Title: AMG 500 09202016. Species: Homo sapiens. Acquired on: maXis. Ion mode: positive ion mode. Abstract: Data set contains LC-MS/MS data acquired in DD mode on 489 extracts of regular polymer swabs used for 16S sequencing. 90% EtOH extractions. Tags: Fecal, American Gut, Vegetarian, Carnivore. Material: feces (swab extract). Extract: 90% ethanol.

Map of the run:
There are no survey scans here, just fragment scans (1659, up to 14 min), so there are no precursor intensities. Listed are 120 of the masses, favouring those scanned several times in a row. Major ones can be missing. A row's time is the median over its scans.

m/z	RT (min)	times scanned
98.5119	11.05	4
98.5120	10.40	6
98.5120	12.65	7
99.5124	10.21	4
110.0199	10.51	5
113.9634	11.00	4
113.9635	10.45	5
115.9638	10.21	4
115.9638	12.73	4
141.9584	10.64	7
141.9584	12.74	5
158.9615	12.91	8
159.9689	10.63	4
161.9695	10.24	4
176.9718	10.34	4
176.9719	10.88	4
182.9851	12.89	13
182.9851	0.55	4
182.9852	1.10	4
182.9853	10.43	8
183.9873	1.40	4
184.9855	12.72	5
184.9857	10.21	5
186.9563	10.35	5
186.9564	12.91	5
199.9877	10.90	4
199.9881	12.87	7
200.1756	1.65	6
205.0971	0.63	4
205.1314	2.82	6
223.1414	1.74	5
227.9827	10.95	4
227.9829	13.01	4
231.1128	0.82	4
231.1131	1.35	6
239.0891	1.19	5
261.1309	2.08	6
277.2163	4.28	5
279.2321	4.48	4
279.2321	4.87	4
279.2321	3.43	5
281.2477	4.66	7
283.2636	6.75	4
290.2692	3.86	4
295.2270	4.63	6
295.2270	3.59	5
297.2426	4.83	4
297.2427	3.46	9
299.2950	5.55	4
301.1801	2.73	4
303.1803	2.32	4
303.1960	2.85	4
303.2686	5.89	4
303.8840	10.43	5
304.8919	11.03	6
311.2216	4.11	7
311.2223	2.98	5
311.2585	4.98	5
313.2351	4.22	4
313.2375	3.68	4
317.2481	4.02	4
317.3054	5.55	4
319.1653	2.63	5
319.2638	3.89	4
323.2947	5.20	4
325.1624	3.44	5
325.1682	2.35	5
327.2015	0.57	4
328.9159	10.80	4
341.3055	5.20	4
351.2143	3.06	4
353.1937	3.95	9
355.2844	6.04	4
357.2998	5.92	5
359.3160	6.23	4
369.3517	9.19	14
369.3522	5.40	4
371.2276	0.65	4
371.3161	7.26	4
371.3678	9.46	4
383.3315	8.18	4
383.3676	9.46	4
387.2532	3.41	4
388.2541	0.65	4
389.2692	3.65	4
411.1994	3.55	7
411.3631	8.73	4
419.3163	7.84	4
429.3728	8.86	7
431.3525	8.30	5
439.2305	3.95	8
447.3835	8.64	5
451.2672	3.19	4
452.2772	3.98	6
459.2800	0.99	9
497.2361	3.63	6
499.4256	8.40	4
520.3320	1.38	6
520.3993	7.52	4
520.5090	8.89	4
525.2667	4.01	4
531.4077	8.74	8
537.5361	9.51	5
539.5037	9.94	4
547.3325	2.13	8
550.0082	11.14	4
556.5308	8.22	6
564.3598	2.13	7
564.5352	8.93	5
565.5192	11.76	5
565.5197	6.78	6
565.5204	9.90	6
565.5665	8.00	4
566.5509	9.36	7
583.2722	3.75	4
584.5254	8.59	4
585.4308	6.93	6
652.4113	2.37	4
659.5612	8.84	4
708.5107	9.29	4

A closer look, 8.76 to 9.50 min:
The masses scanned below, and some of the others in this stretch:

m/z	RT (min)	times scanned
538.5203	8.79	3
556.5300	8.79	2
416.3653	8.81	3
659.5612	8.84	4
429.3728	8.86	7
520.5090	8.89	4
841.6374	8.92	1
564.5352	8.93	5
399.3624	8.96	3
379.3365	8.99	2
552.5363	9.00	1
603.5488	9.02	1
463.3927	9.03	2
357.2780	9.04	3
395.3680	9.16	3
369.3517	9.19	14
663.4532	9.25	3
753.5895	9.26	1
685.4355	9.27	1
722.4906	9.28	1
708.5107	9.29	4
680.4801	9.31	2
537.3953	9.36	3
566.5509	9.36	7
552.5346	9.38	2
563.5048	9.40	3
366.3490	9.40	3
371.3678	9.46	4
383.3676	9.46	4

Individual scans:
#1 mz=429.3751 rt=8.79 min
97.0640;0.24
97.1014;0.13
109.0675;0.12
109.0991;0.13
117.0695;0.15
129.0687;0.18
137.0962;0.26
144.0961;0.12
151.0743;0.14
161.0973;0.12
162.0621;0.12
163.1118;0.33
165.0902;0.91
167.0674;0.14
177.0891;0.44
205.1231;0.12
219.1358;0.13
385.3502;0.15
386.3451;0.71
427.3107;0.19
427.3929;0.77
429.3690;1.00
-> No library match. Formula: undetermined. Small ions: 163.1118 C11H15O+, 137.0962 C9H13O+, 117.0695 C9H9+, 97.1014 C7H13+.

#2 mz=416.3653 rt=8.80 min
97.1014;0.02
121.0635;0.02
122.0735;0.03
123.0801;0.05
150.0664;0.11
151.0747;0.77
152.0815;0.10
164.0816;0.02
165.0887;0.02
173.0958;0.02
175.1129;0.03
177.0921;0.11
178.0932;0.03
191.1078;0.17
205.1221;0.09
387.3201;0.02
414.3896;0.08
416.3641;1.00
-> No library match. Formula: undetermined. Small ions: 152.0815 C7H10N3O+, 123.0801 C8H11O+.

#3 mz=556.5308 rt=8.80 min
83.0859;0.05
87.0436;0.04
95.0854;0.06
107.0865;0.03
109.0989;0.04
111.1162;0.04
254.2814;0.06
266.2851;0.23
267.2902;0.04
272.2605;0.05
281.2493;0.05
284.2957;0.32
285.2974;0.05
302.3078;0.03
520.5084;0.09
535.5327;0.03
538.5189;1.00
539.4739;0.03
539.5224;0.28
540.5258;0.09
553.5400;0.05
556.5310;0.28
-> Likely the lipid Cer 34:0;O3 (C34H69NO4, [M+H]+).
Peak formulas, by exact mass: 556.5310 precursor | 538.5189 C34H68NO3+ (H2O lost) | 520.5084 C34H66NO2+ (2 H2O lost) | 95.0854 C7H11+ | 83.0859 C6H11+

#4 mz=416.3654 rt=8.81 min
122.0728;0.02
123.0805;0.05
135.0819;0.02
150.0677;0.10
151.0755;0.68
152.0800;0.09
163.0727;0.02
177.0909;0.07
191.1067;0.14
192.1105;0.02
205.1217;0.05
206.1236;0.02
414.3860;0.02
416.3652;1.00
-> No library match. Tentative formulas, best first: C24H51NO2P+, score 0.10. Small ions: 151.0755 C9H11O2+, 123.0805 C8H11O+.

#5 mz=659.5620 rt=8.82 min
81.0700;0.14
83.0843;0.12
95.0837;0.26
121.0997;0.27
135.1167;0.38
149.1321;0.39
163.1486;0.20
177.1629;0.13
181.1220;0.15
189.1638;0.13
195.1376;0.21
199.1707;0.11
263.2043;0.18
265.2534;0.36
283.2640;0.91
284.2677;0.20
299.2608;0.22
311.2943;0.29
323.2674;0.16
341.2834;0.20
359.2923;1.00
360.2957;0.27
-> C42H75O5+; most likely C42H74O5 as [M+H]+. No structure assigned.

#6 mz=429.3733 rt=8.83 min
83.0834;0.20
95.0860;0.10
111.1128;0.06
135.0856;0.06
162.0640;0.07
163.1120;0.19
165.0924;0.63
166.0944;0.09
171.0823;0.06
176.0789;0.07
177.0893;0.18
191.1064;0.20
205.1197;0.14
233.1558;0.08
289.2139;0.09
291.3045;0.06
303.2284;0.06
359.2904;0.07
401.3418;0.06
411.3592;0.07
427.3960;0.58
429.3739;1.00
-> Ion formula C29H49O2+; adduct and structure open.

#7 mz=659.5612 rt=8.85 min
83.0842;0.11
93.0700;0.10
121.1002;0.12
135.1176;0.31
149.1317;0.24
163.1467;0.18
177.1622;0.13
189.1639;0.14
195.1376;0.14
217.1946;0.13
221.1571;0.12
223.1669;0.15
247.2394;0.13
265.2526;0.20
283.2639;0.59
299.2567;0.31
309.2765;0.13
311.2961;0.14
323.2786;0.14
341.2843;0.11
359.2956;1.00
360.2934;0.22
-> C42H75O5+; most likely C42H74O5 as [M+H]+. No structure assigned.

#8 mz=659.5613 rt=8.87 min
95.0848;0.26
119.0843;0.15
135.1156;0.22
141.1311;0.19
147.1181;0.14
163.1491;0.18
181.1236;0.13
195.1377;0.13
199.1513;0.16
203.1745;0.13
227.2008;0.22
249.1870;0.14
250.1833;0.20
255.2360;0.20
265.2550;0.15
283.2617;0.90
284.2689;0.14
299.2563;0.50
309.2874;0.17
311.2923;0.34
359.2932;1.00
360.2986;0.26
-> Ion formula probably C42H75O5+.

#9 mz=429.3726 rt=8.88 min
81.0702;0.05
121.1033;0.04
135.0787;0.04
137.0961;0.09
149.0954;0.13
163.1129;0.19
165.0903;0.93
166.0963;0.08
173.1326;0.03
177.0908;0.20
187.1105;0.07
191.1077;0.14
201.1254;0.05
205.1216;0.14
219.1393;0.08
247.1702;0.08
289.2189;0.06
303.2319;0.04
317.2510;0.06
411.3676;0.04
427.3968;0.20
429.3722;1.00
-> Ion formula C29H49O2+; adduct and structure open. This scan alone may not settle the call.
Peak formulas, by exact mass: 429.3722 precursor | 303.2319 C20H31O2+ (C9H18 lost) | 205.1216 C13H17O2+ | 187.1105 C13H15O+ | 177.0908 C11H13O2+ | 165.0903 C10H13O2+ | 149.0954 C10H13O+ | 137.0961 C9H13O+ | 81.0702 C6H9+

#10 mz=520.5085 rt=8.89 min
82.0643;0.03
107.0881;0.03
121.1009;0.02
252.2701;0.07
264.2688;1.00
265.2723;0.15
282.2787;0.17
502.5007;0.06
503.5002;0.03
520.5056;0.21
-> Ion formula probably C34H66NO2+. This spectrum alone may not be enough to confirm it.
Peak formulas, by exact mass: 520.5056 precursor | 282.2787 C18H36NO+ | 264.2688 C18H34N+

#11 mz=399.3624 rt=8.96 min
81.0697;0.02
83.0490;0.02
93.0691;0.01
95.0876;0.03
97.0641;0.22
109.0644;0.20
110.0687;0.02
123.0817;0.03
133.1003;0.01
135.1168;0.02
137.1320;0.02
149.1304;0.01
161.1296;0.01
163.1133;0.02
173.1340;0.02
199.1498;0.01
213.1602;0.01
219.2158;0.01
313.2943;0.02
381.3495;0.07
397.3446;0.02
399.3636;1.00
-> Tentatively campest-4-en-3-one, CC(C)C(C)CCC(C)C1CCC2C3CCC4=CC(=O)CCC4(C)C3CCC12C (C28H46O, [M+H]+). Class: Steroids and steroid derivatives.
Peak formulas, by exact mass: 399.3636 precursor | 137.1320 C10H17+ | 135.1168 C10H15+ | 133.1003 C10H13+ | 109.0644 C7H9O+ | 97.0641 C6H9O+ | 93.0691 C7H9+ | 83.0490 C5H7O+ | 81.0697 C6H9+
Candidates for C28H46O [M+H]+, with the chance of each: 0.67 campest-4-en-3-one, CC(C)C(C)CCC(C)C1CCC2C3CCC4=CC(=O)CCC4(C)C3CCC12C | 0.03 CCC(C)CCCC(C)C1CCC2C3CCC4=CC(=O)CCC4(C)C3CCC12C | 0.30 none of these

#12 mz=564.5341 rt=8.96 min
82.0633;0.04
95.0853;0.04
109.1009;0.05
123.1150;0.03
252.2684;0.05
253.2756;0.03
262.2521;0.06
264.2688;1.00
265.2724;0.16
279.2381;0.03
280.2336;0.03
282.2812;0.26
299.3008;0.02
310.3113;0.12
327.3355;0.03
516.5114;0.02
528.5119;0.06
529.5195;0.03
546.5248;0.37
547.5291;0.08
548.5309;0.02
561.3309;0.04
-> Tentatively the lipid Cer 36:2;O2 (C36H69NO3, [M+H]+).
Peak formulas, by exact mass: 546.5248 C36H68NO2+ (H2O lost) | 528.5119 C36H66NO+ (2 H2O lost) | 264.2688 C18H34N+ | 262.2521 C18H32N+ | 252.2684 C17H34N+ | 109.1009 C8H13+ | 95.0853 C7H11+

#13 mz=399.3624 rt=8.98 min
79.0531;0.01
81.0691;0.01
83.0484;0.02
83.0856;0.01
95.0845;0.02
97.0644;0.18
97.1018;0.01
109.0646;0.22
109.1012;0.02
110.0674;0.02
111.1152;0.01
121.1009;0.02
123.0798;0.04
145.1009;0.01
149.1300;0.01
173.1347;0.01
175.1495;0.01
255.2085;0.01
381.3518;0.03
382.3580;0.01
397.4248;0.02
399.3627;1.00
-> Tentatively campest-4-en-3-one, CC(C)C(C)CCC(C)C1CCC2C3CCC4=CC(=O)CCC4(C)C3CCC12C (C28H46O, [M+H]+). Class: Steroids and steroid derivatives.
Peak formulas, by exact mass: 399.3627 precursor | 381.3518 C28H45+ (H2O lost) | 145.1009 C11H13+ | 123.0798 C8H11O+ | 121.1009 C9H13+ | 109.1012 C8H13+ | 109.0646 C7H9O+ | 97.1018 C7H13+ | 97.0644 C6H9O+ | 95.0845 C7H11+ | 83.0856 C6H11+ | 83.0484 C5H7O+ | 81.0691 C6H9+
Candidates for C28H46O [M+H]+, with the chance of each: 0.67 campest-4-en-3-one, CC(C)C(C)CCC(C)C1CCC2C3CCC4=CC(=O)CCC4(C)C3CCC12C | 0.03 CCC(C)CCCC(C)C1CCC2C3CCC4=CC(=O)CCC4(C)C3CCC12C | 0.30 none of these

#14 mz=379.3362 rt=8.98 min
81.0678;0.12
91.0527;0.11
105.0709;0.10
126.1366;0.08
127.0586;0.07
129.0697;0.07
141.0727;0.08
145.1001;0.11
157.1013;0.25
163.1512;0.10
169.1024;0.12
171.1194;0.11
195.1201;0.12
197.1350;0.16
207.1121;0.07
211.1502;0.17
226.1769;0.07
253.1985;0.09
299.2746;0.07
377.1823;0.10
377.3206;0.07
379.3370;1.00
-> Ion formula probably C28H43+. This spectrum alone may not be enough to confirm it.

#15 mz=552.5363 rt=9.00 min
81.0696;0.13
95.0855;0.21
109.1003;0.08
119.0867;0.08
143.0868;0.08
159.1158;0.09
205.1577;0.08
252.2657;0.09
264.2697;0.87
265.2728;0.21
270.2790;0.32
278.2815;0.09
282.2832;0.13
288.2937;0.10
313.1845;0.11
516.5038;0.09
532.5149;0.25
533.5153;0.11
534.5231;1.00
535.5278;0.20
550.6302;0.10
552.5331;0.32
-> C35H70NO3+; most likely C35H69NO3 as [M+H]+. No structure assigned. Class: Sphingolipids.
Peak formulas, by exact mass: 552.5331 precursor | 534.5231 C35H68NO2+ (H2O lost) | 270.2790 C17H36NO+ | 205.1577 C14H21O+ | 159.1158 C12H15+ | 109.1003 C8H13+ | 95.0855 C7H11+ | 81.0696 C6H9+

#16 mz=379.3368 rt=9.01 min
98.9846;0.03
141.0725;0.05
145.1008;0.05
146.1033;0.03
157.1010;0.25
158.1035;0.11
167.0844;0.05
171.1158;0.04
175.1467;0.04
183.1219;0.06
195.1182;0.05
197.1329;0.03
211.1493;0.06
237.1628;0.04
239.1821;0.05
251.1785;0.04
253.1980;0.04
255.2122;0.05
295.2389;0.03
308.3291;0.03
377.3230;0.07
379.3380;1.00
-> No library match. Formula: undetermined. Small ions: 157.1010 C12H13+, 145.1008 C11H13+.

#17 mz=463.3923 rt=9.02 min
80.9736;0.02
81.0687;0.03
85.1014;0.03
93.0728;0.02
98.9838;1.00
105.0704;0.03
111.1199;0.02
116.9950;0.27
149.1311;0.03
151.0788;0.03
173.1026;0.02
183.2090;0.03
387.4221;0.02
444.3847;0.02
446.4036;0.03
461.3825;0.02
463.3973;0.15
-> Ion formula probably C26H56O4P+.
Peak formulas, by exact mass: 98.9838 H4O4P+

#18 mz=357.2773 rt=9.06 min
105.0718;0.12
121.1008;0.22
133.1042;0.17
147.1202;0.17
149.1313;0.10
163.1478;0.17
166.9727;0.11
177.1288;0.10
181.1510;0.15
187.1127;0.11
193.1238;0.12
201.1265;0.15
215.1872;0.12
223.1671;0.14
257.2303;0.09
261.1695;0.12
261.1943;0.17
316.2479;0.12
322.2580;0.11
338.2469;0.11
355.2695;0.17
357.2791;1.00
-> Ion formula probably C24H37O2+. This scan alone may not settle the call.

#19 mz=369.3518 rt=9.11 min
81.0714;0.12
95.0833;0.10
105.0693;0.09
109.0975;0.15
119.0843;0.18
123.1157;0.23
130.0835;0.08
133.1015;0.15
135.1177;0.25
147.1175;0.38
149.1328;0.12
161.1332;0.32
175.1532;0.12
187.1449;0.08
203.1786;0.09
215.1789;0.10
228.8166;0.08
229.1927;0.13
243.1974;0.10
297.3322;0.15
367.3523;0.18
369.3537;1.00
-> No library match. Formula: undetermined. Small ions: 149.1328 C11H17+, 133.1015 C10H13+, 105.0693 C8H9+.

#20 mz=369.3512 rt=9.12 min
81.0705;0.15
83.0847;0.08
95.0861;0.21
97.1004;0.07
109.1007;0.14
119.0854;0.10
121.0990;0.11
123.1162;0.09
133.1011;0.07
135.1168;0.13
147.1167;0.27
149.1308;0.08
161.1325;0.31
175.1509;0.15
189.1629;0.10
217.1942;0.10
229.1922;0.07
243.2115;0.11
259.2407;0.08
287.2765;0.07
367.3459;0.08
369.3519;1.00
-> C27H45+; most likely C27H48O2 as [M+H-2H2O]+. No structure assigned. Class: Steroids and steroid derivatives.
Peak formulas, by exact mass: 217.1942 C16H25+ (C11H20 lost) | 189.1629 C14H21+ (C13H24 lost) | 161.1325 C12H17+ | 147.1167 C11H15+ | 135.1168 C10H15+ | 133.1011 C10H13+ | 123.1162 C9H15+ | 119.0854 C9H11+ | 109.1007 C8H13+ | 97.1004 C7H13+ | 95.0861 C7H11+ | 83.0847 C6H11+ | 81.0705 C6H9+
Candidates for C27H48O2 [M+H-2H2O]+, with the chance of each: 0.13 5-beta-cholestan-3-beta,6-beta-diol, CC(C)CCCC(C)C1CCC2C3CC(O)C4CC(O)CCC4(C)C3CCC12C | 0.06 CC(C)CCCC(C)C1CCC2C3CCC4CC(O)CC(O)C4(C)C3CCC12C | 0.05 5beta-cholestane-3alpha,7alpha-diol, CC(C)CCCC(C)C1CCC2C3C(O)CC4CC(O)CCC4(C)C3CCC12C | 0.05 5alpha-Hydroxycholesterol, CC(C)CCCC(C)C1CCC2C3CCC4(O)CC(O)CCC4(C)C3CCC12C | 0.71 none of these

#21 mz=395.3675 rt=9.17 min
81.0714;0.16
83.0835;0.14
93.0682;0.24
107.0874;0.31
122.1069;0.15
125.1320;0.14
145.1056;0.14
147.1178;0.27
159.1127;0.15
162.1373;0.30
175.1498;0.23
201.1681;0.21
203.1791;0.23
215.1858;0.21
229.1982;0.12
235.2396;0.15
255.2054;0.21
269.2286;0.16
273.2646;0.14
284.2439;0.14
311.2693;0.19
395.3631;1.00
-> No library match. Formula: undetermined. Small ions: 159.1127 C7H15N2O2+, 125.1320 C9H17+.

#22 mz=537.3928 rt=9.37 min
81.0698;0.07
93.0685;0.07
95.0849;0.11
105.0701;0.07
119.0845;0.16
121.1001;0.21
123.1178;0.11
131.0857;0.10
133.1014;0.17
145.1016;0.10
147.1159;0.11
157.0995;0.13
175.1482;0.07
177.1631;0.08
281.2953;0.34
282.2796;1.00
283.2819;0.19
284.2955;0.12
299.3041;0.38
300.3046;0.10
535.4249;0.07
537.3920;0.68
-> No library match. Formula: undetermined. Small ions: 133.1014 C10H13+, 131.0857 C10H11+, 105.0701 C8H9+, 95.0849 C7H11+, 81.0698 C6H9+.

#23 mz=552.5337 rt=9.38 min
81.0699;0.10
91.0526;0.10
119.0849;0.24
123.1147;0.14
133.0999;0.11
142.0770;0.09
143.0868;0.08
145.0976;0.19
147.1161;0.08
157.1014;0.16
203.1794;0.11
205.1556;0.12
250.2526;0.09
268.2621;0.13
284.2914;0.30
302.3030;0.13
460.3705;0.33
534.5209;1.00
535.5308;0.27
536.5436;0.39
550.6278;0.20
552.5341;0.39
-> Ion formula probably C35H70NO3+.

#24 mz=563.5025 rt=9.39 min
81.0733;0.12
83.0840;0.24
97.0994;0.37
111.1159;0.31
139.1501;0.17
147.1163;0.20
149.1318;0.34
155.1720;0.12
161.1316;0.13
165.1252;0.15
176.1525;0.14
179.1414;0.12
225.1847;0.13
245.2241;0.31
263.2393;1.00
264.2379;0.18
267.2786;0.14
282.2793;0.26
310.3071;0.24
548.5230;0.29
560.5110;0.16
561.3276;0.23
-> Ion formula probably C36H67O4+. This scan alone may not settle the call. Some main peaks are unassigned, so the spectrum may be mixed.

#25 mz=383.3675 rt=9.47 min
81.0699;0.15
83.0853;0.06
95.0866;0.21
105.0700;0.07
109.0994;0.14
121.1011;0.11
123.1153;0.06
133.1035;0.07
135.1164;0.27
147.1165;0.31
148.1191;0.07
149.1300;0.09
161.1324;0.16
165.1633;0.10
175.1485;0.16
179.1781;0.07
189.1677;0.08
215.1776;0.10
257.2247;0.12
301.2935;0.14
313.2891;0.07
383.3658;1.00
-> Ion formula C28H47+; adduct and structure open. This scan alone may not settle the call.

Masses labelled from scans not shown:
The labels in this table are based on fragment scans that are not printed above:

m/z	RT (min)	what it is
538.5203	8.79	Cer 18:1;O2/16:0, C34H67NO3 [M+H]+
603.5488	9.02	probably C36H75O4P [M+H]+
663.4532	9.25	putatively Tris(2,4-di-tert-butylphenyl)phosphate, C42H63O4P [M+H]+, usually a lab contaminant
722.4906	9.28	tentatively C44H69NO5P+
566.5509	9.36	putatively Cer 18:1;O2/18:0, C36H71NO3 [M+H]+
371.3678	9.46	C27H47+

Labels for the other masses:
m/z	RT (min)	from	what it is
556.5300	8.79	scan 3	likely Cer 34:0;O3, C34H69NO4 [M+H]+
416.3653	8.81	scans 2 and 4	unassigned
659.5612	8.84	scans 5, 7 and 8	probably C42H74O5 [M+H]+
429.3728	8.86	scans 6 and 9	probably C29H49O2+
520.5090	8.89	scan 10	tentatively C34H66NO2+
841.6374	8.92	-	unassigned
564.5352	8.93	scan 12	tentatively Cer 36:2;O2, C36H69NO3 [M+H]+
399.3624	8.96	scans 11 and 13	tentatively campest-4-en-3-one, C28H46O [M+H]+
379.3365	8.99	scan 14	tentatively C28H43+
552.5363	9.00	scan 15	probably C35H69NO3 [M+H]+
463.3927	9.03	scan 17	tentatively C26H56O4P+
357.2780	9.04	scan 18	tentatively C24H37O2+
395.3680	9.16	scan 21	unassigned
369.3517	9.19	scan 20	probably C27H48O2 [M+H-2H2O]+
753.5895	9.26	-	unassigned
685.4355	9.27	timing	probably [M+Na]+ of the molecule that gives 663.4532 (putatively Tris(2,4-di-tert-butylphenyl)phosphate), usually a lab contaminant
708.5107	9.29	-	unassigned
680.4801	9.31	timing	probably [M+NH4]+ of the molecule that gives 663.4532 (putatively Tris(2,4-di-tert-butylphenyl)phosphate), usually a lab contaminant
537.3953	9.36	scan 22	unassigned
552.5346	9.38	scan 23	tentatively C35H70NO3+
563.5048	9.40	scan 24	tentatively C36H67O4+ (the spectrum may be mixed)
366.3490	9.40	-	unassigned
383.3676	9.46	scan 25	probably C28H47+

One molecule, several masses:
- At 9.25 min, 3 masses probably come from one molecule, putatively Tris(2,4-di-tert-butylphenyl)phosphate (C42H63O4P), usually a lab contaminant: 663.4532 [M+H]+, 685.4355 [M+Na]+ and 680.4801 [M+NH4]+.